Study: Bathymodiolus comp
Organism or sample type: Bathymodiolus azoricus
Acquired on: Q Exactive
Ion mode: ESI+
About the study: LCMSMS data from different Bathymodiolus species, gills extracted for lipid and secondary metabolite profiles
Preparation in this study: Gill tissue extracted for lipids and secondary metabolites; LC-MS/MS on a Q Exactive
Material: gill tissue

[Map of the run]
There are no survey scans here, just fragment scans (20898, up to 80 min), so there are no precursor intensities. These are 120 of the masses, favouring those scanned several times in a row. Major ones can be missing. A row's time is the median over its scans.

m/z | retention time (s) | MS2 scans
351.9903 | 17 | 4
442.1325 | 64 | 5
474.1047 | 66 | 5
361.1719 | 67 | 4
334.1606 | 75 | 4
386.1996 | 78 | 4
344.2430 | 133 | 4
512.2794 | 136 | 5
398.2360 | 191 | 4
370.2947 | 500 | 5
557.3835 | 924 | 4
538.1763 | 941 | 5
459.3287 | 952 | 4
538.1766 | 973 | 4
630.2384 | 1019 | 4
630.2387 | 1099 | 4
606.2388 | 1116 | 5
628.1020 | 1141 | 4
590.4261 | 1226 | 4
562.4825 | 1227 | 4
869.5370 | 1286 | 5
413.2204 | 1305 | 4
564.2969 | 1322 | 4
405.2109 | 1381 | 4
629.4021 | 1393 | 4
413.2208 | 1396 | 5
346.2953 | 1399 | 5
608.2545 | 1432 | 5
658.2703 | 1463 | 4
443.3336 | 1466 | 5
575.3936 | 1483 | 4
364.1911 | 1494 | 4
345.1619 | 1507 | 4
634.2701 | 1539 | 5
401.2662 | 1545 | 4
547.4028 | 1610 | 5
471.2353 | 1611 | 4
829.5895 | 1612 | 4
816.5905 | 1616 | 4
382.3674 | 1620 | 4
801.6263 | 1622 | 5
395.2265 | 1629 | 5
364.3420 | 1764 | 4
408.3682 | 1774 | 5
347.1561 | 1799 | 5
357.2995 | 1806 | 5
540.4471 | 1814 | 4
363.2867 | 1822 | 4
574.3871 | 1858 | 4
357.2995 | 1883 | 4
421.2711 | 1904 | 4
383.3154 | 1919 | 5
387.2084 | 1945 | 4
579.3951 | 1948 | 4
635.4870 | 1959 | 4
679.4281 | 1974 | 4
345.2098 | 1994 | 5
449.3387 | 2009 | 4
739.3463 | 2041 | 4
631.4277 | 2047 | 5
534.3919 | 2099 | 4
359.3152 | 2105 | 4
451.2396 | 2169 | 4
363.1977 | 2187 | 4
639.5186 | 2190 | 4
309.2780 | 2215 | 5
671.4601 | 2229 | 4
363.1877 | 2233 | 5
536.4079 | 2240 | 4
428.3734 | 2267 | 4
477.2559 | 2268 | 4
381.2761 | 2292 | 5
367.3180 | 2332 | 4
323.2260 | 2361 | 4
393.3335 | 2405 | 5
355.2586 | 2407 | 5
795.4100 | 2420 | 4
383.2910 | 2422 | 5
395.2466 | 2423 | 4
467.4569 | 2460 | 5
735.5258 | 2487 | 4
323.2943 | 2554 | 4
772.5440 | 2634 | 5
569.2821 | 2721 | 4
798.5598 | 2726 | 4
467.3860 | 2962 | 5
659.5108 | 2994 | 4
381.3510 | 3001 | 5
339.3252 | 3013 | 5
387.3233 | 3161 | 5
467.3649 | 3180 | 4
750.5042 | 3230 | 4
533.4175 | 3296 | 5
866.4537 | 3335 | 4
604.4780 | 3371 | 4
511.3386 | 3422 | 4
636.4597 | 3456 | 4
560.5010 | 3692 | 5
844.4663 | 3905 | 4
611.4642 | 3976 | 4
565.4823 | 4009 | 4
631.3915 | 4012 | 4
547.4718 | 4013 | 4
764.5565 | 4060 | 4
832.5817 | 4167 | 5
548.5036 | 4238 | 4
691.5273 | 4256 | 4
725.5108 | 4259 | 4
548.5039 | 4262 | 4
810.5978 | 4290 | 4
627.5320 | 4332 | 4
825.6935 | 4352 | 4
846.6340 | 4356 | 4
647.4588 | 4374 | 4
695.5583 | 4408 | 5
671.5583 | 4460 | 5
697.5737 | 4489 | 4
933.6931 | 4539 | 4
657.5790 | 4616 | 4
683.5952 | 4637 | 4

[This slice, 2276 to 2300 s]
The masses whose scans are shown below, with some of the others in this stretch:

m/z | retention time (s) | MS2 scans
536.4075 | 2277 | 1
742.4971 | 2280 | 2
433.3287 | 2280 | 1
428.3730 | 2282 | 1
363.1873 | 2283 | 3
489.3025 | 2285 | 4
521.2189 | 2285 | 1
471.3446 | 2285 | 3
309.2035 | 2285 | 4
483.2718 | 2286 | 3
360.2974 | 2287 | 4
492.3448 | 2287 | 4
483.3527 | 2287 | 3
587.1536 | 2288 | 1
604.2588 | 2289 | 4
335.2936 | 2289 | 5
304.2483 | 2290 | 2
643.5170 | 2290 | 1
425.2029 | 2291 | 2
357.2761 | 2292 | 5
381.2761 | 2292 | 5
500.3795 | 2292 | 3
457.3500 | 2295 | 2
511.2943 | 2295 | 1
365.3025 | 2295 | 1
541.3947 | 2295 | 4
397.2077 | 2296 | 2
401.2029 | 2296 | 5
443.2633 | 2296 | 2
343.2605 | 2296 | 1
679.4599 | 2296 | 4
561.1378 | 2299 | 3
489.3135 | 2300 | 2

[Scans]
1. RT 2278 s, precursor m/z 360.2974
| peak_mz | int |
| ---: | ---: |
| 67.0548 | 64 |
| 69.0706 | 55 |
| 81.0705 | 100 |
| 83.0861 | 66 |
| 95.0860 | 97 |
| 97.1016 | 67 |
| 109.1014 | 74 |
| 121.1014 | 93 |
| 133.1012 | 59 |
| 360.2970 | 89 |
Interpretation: Ion formula probably C24H39O2+. The selected precursor is its M+1 isotope peak. Confidence 0.55.

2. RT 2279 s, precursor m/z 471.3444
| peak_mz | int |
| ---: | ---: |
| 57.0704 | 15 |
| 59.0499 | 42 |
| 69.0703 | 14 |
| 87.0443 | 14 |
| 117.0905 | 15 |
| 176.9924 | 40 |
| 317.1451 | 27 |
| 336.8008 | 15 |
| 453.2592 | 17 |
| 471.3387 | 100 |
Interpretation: Low-mass fragments fit 87.0443 C4H7O2+, 69.0703 C5H9+, 59.0499 C3H7O+, 57.0704 C4H9+. Formula: undetermined. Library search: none.

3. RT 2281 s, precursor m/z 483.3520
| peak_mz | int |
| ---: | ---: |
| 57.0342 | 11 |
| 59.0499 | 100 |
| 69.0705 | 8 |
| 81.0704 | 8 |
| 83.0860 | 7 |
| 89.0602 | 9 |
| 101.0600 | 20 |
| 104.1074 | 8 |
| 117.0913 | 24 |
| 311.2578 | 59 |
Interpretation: Likely PPG (8), CC(O)COC(C)COC(C)COC(C)COC(C)COC(C)COC(C)COC(C)CO or a close isomer (C24H50O9, [M+H]+). Confidence 0.80. Likely class: Organooxygen compounds.
Structure candidates for C24H50O9 [M+H]+, most likely first:
  23% PPG (8), CC(O)COC(C)COC(C)COC(C)COC(C)COC(C)COC(C)COC(C)CO
  13% CC(O)COC(C)COC(C)COC(C)COCC(C)OCC(C)OCC(C)OCC(C)O
  64% none of these
Fragment ions:
  57.0342 C3H5O+
  59.0499 C3H7O+
  69.0705 C5H9+
  81.0704 C6H9+
  83.0860 C6H11+
  89.0602 C4H9O2+
  101.0600 C5H9O2+
  117.0913 C6H13O2+

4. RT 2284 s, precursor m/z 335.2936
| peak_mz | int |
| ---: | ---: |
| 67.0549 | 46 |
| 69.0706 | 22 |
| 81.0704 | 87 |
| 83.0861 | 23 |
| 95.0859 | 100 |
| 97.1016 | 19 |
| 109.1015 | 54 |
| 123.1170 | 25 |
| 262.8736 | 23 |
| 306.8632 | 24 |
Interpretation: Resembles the [M+H-H2O]+ spectrum of FA 20:2;O (m/z 307.2632); the precursor differs by +C2H4. That gives C22H39O2+. Suggests C2H4 more (chain two carbons longer, or two methyls). Treat the relationship as a lead only.
Fragment ions:
  67.0549 C5H7+
  69.0706 C5H9+
  81.0704 C6H9+
  83.0861 C6H11+
  95.0859 C7H11+
  97.1016 C7H13+
  109.1015 C8H13+
  123.1170 C9H15+

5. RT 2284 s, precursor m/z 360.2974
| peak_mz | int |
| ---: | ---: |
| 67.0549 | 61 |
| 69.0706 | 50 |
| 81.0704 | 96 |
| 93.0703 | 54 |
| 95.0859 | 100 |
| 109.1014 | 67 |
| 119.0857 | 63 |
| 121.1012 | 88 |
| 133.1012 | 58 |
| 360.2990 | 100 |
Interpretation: Low-mass fragments fit 133.1012 C10H13+, 121.1012 C9H13+, 119.0857 C9H11+, 109.1014 C8H13+, 95.0859 C7H11+, 93.0703 C7H9+, 81.0704 C6H9+, 69.0706 C5H9+, 67.0549 C5H7+. Formula: undetermined. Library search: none.

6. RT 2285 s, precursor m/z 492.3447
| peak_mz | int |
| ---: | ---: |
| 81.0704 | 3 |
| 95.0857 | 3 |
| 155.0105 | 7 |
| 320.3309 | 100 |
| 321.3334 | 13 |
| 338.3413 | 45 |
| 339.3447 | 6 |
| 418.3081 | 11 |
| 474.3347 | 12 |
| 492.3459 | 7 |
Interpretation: Likely the lipid LPE O-20:2 (C25H50NO6P, [M+H]+). Confidence 0.88.
Fragment ions:
  155.0105 C3H8O5P+
  320.3309 C22H42N+ loss of C3H9O6P
  338.3413 C22H44NO+ loss of C3H7O5P
  418.3081 C22H45NO4P+ loss of C3H6O2
  474.3347 C25H49NO5P+ loss of H2O
  492.3459 precursor

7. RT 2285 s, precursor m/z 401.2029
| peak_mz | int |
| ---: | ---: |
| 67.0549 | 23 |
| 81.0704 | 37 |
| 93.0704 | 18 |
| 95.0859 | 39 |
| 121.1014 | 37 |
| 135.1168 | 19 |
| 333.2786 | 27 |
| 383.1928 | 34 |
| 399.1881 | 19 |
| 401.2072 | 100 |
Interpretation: Neutral losses: H2O to 383.1928. Ranked ion formulas (unconfirmed): C17H29N4O7+ 0.51. The first would be C17H28N4O7 as [M+H]+. Assuming C17H29N4O7+: assigned ions: 383.1928 C17H27N4O6+, 135.1168 C10H15+, 121.1014 C9H13+, 95.0859 C7H11+, 93.0704 C7H9+, 81.0704 C6H9+, 67.0549 C5H7+. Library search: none.

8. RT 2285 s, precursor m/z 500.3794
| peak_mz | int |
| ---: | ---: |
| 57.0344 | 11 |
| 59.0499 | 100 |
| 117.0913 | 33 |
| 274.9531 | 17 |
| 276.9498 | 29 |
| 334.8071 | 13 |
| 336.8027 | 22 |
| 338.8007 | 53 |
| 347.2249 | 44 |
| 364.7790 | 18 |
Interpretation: Likely PPG (8), CC(O)COC(C)COC(C)COC(C)COC(C)COC(C)COC(C)COC(C)CO (C24H50O9, [M+NH4]+).

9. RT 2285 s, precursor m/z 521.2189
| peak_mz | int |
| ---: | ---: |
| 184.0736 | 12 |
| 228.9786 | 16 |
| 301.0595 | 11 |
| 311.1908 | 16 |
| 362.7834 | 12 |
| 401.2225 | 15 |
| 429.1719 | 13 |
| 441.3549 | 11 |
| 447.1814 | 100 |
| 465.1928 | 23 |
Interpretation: Formula: undetermined. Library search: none.

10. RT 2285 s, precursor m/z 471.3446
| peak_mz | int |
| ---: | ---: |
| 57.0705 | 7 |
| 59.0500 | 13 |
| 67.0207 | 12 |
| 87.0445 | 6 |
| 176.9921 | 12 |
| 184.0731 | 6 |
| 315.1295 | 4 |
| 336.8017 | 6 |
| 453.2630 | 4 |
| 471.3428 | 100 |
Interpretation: Low-mass fragments fit 87.0445 C4H7O2+, 59.0500 C3H7O+, 57.0705 C4H9+. Formula: undetermined. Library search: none.

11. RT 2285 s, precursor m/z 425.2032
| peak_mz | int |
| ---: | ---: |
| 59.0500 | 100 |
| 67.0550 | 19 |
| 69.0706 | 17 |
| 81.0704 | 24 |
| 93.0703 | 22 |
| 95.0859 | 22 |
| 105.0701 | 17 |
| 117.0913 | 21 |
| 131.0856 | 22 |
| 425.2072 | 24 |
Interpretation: Ranked ion formulas (unconfirmed): C18H33O11+ 0.58; C19H29N4O7+ 0.30. The first would be C18H32O11 as [M+H]+. Assuming C18H33O11+: assigned product ions: 131.0856 C10H11+, 117.0913 C6H13O2+, 105.0701 C8H9+, 95.0859 C7H11+, 93.0703 C7H9+, 81.0704 C6H9+, 69.0706 C5H9+, 67.0550 C5H7+, 59.0500 C3H7O+. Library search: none.

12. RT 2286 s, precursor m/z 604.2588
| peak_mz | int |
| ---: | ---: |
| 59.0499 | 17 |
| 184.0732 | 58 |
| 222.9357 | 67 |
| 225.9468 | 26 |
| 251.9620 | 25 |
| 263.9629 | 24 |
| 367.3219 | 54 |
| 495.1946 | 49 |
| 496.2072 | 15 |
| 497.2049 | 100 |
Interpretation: Low-mass fragments fit 59.0499 C3H7O+. Formula: undetermined. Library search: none.

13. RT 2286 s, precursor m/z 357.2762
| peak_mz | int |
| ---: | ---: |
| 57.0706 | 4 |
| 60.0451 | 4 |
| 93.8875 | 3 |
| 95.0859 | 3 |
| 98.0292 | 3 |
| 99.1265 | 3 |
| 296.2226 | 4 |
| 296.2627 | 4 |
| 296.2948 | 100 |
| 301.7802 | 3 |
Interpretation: The ion is C22H38NaO2+. This ion alone may not settle the call.

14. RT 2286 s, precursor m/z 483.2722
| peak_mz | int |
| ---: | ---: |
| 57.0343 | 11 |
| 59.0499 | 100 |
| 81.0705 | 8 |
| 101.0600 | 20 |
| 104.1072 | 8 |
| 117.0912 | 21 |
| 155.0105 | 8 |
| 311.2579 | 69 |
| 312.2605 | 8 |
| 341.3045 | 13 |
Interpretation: Ion C22H44O9P+, likely [M+H]+ of C22H43O9P; structure open. Confidence 0.96.
Fragment ions:
  57.0343 C3H5O+
  59.0499 C3H7O+
  81.0705 C6H9+
  101.0600 C5H9O2+
  117.0912 C6H13O2+
  155.0105 C3H8O5P+
  311.2579 C19H35O3+ loss of C3H9O6P
  341.3045 C21H41O3+ loss of CH3O6P

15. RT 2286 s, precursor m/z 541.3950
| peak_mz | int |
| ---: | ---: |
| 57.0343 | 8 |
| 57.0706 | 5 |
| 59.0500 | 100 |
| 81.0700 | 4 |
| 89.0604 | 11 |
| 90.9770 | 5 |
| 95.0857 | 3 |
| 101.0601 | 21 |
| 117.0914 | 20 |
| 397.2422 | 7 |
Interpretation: Formula C27H56O10, ion [M+H]+. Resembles PPG (9) (CC(O)COC(C)COC(C)COC(C)COC(C)COC(C)COC(C)COC(C)COC(C)CO) but not peak for peak; possibly an isomer.
Fragment ions:
  57.0343 C3H5O+
  59.0500 C3H7O+
  117.0914 C6H13O2+

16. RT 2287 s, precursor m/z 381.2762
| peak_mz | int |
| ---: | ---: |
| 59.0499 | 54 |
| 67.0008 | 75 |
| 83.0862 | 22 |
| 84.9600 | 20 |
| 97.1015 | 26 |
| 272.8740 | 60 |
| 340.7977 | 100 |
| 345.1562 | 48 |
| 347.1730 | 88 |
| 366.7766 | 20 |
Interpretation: The ion is C24H38NaO2+. This ion alone may not settle the call.

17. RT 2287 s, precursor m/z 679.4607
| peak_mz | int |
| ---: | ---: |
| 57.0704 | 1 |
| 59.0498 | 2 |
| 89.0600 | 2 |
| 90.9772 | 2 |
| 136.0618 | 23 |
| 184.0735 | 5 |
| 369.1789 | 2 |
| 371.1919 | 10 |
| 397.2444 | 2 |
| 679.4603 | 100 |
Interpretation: Ion formula probably C33H68NaO12+. This ion alone may not settle the call.

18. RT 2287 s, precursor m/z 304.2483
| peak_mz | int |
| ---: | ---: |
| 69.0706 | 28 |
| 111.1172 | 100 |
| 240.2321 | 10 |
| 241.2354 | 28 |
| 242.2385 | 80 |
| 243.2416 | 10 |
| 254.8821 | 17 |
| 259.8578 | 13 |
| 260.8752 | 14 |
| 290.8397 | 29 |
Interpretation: [M+NH4]+ of C16H30O4; best candidate, uncertain: 2,2,4-Trimethyl-1,3-pentadienol diisobutyrate, CC(C)C(=O)OCC(C)(C)C(OC(=O)C(C)C)C(C)C.

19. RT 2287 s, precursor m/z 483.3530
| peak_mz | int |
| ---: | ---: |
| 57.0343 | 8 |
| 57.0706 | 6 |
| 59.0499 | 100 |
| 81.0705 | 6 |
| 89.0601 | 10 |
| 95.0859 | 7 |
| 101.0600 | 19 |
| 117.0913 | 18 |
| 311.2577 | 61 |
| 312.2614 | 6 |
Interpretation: Likely PPG (8), CC(O)COC(C)COC(C)COC(C)COC(C)COC(C)COC(C)COC(C)CO or a close isomer (C24H50O9, [M+H]+). Confidence 0.81.
Structure candidates for C24H50O9 [M+H]+, most likely first:
  23% PPG (8), CC(O)COC(C)COC(C)COC(C)COC(C)COC(C)COC(C)COC(C)CO
  13% CC(O)COC(C)COC(C)COC(C)COCC(C)OCC(C)OCC(C)OCC(C)O
  64% none of these
Fragment ions:
  57.0343 C3H5O+
  57.0706 C4H9+
  59.0499 C3H7O+
  81.0705 C6H9+
  89.0601 C4H9O2+
  95.0859 C7H11+
  101.0600 C5H9O2+
  117.0913 C6H13O2+

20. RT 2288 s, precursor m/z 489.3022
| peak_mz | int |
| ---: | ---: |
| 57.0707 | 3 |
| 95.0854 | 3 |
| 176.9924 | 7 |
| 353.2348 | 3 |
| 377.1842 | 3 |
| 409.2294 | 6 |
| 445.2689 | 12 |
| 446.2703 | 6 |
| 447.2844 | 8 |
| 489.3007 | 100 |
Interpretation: Low-mass fragments fit 95.0854 C7H11+, 57.0707 C4H9+. Formula: undetermined. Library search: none.

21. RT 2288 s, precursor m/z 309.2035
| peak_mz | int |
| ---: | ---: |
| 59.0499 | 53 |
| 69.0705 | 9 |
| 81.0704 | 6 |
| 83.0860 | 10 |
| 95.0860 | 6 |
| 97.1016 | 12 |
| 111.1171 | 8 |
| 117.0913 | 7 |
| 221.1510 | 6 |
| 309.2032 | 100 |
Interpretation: Ion formula probably C16H30NaO4+. Confidence 0.64.
Structure candidates for C16H30O4 [M+Na]+, most likely first:
  20% 3-butanoyloxydodecanoic acid, CCCCCCCCCC(CC(=O)O)OC(=O)CCC
  80% none of these
Fragment ions:
  59.0499 C3H7O+
  69.0705 C5H9+
  81.0704 C6H9+
  83.0860 C6H11+
  95.0860 C7H11+
  97.1016 C7H13+
  111.1171 C8H15+ loss of C8H15NaO4
  117.0913 C6H13O2+ loss of C10H17NaO2
  221.1510 C12H22NaO2+ loss of C4H8O2
  309.2032 precursor

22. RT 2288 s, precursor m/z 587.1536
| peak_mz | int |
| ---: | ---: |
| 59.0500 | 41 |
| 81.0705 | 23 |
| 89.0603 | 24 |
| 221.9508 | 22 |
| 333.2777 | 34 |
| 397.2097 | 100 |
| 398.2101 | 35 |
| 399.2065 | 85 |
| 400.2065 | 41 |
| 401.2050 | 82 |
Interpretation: Low-mass fragments fit 89.0603 C4H9O2+, 81.0705 C6H9+, 59.0500 C3H7O+. Possible markers: 89.0603 (polyethylene glycol unit). Formula: undetermined. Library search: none.

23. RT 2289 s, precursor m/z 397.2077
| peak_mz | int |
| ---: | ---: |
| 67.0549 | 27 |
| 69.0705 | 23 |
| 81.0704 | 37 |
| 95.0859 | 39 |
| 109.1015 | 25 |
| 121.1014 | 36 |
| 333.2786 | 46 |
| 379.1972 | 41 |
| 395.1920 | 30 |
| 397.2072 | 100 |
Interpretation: Neutral losses: H2O to 379.1972. Low-mass fragments fit 121.1014 C9H13+, 109.1015 C8H13+, 95.0859 C7H11+, 81.0704 C6H9+, 69.0705 C5H9+, 67.0549 C5H7+. Formula: undetermined. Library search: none.

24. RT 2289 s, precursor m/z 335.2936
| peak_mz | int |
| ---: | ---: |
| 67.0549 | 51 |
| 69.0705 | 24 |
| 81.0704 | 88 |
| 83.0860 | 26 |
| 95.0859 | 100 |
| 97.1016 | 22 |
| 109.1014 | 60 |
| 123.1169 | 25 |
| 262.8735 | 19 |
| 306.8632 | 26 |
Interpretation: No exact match. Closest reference: FA 20:2;O ([M+H-H2O]+ 307.2632), shifted by +28.0313 (+C2H4). That gives C22H39O2+. Likely change: C2H4 more (chain two carbons longer, or two methyls). Treat the relationship as a lead only.
Fragment ions:
  67.0549 C5H7+
  69.0705 C5H9+
  81.0704 C6H9+
  83.0860 C6H11+
  95.0859 C7H11+
  97.1016 C7H13+
  109.1014 C8H13+
  123.1169 C9H15+

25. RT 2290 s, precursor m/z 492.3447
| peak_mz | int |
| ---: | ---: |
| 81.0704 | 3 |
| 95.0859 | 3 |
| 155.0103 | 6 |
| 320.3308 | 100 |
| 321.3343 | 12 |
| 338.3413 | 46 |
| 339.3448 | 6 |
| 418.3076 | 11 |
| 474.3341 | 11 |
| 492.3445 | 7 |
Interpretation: Likely the lipid LPE O-20:2 (C25H50NO6P, [M+H]+). Confidence 0.88.
Fragment ions:
  155.0103 C3H8O5P+
  320.3308 C22H42N+ loss of C3H9O6P
  338.3413 C22H44NO+ loss of C3H7O5P
  418.3076 C22H45NO4P+ loss of C3H6O2
  474.3341 C25H49NO5P+ loss of H2O
  492.3445 precursor

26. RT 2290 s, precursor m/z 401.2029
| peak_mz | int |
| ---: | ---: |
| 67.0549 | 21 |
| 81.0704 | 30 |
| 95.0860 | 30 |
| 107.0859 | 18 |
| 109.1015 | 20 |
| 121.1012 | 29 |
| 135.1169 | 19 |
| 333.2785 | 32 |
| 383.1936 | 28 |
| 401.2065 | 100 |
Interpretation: Ion formula probably C17H29N4O7+. The call may need more than this one scan. Confidence 0.55.
Fragment ions:
  67.0549 C5H7+
  81.0704 C6H9+
  95.0860 C7H11+
  107.0859 C8H11+
  109.1015 C8H13+
  121.1012 C9H13+
  135.1169 C10H15+
  383.1936 C17H27N4O6+ loss of H2O
  401.2065 precursor

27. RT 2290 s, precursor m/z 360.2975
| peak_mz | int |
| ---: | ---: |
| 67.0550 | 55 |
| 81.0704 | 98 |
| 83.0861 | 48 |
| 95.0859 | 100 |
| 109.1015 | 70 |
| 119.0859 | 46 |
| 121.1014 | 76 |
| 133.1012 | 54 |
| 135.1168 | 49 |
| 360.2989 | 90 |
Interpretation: Low-mass fragments fit 135.1168 C10H15+, 133.1012 C10H13+, 121.1014 C9H13+, 119.0859 C9H11+, 109.1015 C8H13+, 95.0859 C7H11+, 83.0861 C6H11+, 81.0704 C6H9+, 67.0550 C5H7+. Formula: undetermined. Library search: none.

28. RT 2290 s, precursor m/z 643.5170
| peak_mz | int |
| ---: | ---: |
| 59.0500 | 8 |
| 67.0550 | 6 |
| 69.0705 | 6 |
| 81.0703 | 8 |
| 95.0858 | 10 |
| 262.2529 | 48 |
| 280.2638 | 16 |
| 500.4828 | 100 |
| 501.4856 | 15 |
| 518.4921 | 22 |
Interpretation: Tentatively CCCCCCCCCC=CCCC=CC(O)C(COP(=O)(O)CCN)NC(=O)CCCCCCCCCCCCCCC or a related isomer (C36H71N2O5P, [M+H]+). Confidence 0.52. Likely class: Sphingolipids.
Structure candidates for C36H71N2O5P [M+H]+, most likely first:
  38% CCCCCCCCCC=CCCC=CC(O)C(COP(=O)(O)CCN)NC(=O)CCCCCCCCCCCCCCC
  62% none of these
Fragment ions:
  59.0500 C3H7O+
  67.0550 C5H7+
  69.0705 C5H9+
  81.0703 C6H9+
  95.0858 C7H11+
  262.2529 C18H32N+
  280.2638 C18H34NO+
  500.4828 C34H62NO+

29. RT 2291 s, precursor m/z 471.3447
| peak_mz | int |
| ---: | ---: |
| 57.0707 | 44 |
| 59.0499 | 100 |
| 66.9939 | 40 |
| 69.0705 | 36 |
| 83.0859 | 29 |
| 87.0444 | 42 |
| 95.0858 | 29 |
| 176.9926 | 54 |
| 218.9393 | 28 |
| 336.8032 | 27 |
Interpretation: Low-mass fragments fit 95.0858 C7H11+, 87.0444 C4H7O2+, 83.0859 C6H11+, 69.0705 C5H9+, 59.0499 C3H7O+. Formula: undetermined. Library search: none.

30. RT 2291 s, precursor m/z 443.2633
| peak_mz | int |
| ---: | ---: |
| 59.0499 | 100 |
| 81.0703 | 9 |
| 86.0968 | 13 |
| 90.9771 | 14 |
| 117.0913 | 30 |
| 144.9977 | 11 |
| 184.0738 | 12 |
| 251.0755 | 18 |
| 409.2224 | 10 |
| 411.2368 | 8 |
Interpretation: Low-mass fragments fit 117.0913 C6H13O2+, 86.0968 C5H12N+, 81.0703 C6H9+, 59.0499 C3H7O+. Formula: undetermined. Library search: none.

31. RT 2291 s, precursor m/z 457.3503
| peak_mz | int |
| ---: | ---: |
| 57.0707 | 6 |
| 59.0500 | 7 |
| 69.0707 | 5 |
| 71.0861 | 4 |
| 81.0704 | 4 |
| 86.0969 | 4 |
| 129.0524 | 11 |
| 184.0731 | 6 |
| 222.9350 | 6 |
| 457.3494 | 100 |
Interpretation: Low-mass fragments fit 86.0969 C5H12N+, 81.0704 C6H9+, 71.0861 C5H11+, 69.0707 C5H9+. Formula: undetermined. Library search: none.

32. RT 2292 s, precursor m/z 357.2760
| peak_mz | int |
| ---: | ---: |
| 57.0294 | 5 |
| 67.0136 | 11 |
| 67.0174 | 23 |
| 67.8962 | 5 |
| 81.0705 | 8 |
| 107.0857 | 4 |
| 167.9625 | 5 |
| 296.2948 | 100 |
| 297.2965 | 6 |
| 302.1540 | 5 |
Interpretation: The ion is C22H38NaO2+. This ion alone may not settle the call.

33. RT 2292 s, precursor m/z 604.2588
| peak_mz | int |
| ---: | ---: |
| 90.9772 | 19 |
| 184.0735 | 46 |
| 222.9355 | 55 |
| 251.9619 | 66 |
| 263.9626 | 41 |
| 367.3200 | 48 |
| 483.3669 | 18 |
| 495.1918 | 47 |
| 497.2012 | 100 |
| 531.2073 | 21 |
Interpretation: Formula: undetermined. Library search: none.

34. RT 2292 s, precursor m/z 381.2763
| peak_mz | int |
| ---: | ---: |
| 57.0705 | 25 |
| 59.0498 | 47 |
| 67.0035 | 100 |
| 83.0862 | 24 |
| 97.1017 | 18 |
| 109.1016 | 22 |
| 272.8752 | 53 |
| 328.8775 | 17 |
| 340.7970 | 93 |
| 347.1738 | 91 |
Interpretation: Ion formula probably C21H42KO3+. This ion alone may not settle the call.

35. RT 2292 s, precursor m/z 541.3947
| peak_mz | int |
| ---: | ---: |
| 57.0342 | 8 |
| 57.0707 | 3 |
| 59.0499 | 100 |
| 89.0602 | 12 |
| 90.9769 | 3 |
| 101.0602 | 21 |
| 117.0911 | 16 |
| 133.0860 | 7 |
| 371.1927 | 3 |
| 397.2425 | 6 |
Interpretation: [M+H]+ of C27H56O10; best candidate, uncertain: PPG (9), CC(O)COC(C)COC(C)COC(C)COC(C)COC(C)COC(C)COC(C)COC(C)CO. Confidence 0.62. Likely class: Organooxygen compounds.
Structure candidates for C27H56O10 [M+H]+, most likely first:
  62% PPG (9), CC(O)COC(C)COC(C)COC(C)COC(C)COC(C)COC(C)COC(C)COC(C)CO
  38% none of these
Fragment ions:
  57.0342 C3H5O+
  59.0499 C3H7O+
  89.0602 C4H9O2+
  101.0602 C5H9O2+
  117.0911 C6H13O2+
  133.0860 C6H13O3+

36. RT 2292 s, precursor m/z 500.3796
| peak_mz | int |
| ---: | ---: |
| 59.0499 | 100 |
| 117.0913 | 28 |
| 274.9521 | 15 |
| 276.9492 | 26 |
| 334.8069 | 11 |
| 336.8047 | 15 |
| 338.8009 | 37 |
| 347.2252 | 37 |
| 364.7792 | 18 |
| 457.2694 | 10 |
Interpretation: Likely PPG (8), CC(O)COC(C)COC(C)COC(C)COC(C)COC(C)COC(C)COC(C)CO (C24H50O9, [M+NH4]+).

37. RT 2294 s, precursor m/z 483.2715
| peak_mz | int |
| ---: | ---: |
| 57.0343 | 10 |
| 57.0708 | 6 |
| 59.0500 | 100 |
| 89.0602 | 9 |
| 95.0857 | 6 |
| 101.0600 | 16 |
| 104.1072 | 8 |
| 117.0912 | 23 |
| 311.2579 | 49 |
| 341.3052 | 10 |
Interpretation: Ion C22H44O9P+, likely [M+H]+ of C22H43O9P; structure open. Confidence 0.96.
Fragment ions:
  57.0343 C3H5O+
  57.0708 C4H9+
  59.0500 C3H7O+
  89.0602 C4H9O2+
  95.0857 C7H11+
  101.0600 C5H9O2+
  117.0912 C6H13O2+
  311.2579 C19H35O3+ loss of C3H9O6P
  341.3052 C21H41O3+ loss of CH3O6P

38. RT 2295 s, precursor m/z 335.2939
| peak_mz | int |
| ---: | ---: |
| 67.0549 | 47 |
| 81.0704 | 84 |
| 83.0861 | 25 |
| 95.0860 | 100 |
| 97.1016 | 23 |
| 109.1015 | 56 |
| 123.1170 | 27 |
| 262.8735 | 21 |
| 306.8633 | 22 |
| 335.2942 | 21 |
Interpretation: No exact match. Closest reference: FA 20:2;O ([M+H-H2O]+ 307.2632), shifted by +28.0313 (+C2H4). Ion formula C22H39O2+. Probably C2H4 more (chain two carbons longer, or two methyls); the site is not known. The scaffold is a hypothesis.
Fragment ions:
  67.0549 C5H7+
  81.0704 C6H9+
  83.0861 C6H11+
  95.0860 C7H11+
  97.1016 C7H13+
  109.1015 C8H13+
  123.1170 C9H15+
  335.2942 precursor

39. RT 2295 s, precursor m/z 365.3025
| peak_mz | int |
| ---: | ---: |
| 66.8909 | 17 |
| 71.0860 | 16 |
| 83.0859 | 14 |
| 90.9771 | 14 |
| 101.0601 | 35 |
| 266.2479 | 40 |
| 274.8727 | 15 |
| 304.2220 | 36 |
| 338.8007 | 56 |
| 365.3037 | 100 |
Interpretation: Ion formula probably C21H42NaO3+.

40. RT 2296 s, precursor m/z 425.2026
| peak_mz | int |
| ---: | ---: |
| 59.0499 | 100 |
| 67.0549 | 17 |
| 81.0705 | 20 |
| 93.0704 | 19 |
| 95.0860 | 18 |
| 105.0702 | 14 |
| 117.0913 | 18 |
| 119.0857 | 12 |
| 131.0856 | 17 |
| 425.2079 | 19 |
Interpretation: Ranked ion formulas (unconfirmed): C18H33O11+ 0.64; C19H29N4O7+ 0.34. The first would be C18H32O11 as [M+H]+. Assuming C18H33O11+: assigned product ions: 131.0856 C10H11+, 119.0857 C9H11+, 117.0913 C6H13O2+, 105.0702 C8H9+, 95.0860 C7H11+, 93.0704 C7H9+, 81.0705 C6H9+, 67.0549 C5H7+, 59.0499 C3H7O+. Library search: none.

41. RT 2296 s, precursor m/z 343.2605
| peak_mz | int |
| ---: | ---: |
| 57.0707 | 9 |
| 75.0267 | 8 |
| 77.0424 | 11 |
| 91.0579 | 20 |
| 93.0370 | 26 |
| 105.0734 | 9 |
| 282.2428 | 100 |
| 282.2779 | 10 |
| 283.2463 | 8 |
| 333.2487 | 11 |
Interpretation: Ion formula probably C18H35N2O4+. Confidence 0.73.
Fragment ions:
  57.0707 C4H9+
  282.2428 C17H32NO2+ loss of CH3NO2

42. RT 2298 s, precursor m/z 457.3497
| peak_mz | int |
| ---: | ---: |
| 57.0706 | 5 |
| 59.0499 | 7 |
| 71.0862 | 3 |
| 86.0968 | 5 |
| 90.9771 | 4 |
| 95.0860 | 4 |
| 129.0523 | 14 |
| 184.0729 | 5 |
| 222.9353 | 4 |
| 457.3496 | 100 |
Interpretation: Low-mass fragments fit 95.0860 C7H11+, 86.0968 C5H12N+, 71.0862 C5H11+, 59.0499 C3H7O+, 57.0706 C4H9+. Formula: undetermined. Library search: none.

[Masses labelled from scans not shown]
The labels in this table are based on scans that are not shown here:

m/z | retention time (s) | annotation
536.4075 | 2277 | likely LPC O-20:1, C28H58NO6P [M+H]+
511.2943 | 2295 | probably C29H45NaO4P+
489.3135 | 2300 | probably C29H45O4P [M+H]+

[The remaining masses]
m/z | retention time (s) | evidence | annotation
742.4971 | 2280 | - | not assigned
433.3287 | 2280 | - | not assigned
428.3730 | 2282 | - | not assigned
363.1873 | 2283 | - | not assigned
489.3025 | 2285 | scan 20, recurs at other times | not assigned (perhaps background, or a peak's tail)
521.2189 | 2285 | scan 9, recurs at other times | not assigned (perhaps background, or a peak's tail)
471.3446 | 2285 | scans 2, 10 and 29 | not assigned
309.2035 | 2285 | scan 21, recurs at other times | tentatively C16H30NaO4+ (perhaps background, or a peak's tail)
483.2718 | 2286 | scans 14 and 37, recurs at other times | probably C22H43O9P [M+H]+ (perhaps background, or a peak's tail)
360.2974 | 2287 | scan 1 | perhaps an isotope peak of C24H39O2+
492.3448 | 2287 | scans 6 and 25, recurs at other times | likely LPE O-20:2, C25H50NO6P [M+H]+ (perhaps background, or a peak's tail)
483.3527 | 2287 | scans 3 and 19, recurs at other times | likely PPG (8) or an isomer, C24H50O9 [M+H]+, usually a lab contaminant (perhaps background, or a peak's tail)
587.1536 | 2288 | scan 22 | not assigned
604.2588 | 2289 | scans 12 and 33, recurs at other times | not assigned (perhaps background, or a peak's tail)
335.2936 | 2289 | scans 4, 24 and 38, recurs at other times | C22H39O2+ (perhaps background, or a peak's tail)
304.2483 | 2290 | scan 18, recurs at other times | tentatively 2,2,4-Trimethyl-1,3-pentadienol diisobutyrate, C16H30O4 [M+NH4]+, usually a lab contaminant (perhaps background, or a peak's tail)
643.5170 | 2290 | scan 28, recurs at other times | tentatively CCCCCCCCCC=CCCC=CC(O)C(COP(=O)(O)CCN)NC(=O)CCCCCCCCCCCCCCC or an isomer, C36H71N2O5P [M+H]+ (perhaps background, or a peak's tail)
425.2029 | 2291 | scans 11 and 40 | not assigned
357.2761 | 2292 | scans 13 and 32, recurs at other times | probably C22H38NaO2+ (perhaps background, or a peak's tail)
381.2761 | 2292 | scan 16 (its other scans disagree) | probably C24H38NaO2+
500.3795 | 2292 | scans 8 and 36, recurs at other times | likely PPG (8), C24H50O9 [M+NH4]+, usually a lab contaminant (perhaps background, or a peak's tail)
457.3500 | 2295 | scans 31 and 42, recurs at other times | not assigned (perhaps background, or a peak's tail)
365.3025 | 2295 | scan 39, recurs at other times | tentatively C21H42NaO3+ (perhaps background, or a peak's tail)
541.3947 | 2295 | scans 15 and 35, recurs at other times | tentatively PPG (9) or an isomer, C27H56O10 [M+H]+, usually a lab contaminant (perhaps background, or a peak's tail)
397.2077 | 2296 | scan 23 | not assigned
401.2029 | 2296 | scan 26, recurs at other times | tentatively C17H29N4O7+ (perhaps background, or a peak's tail)
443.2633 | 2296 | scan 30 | not assigned
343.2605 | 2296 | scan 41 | tentatively C18H35N2O4+
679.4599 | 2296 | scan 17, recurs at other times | tentatively C33H68NaO12+ (perhaps background, or a peak's tail)
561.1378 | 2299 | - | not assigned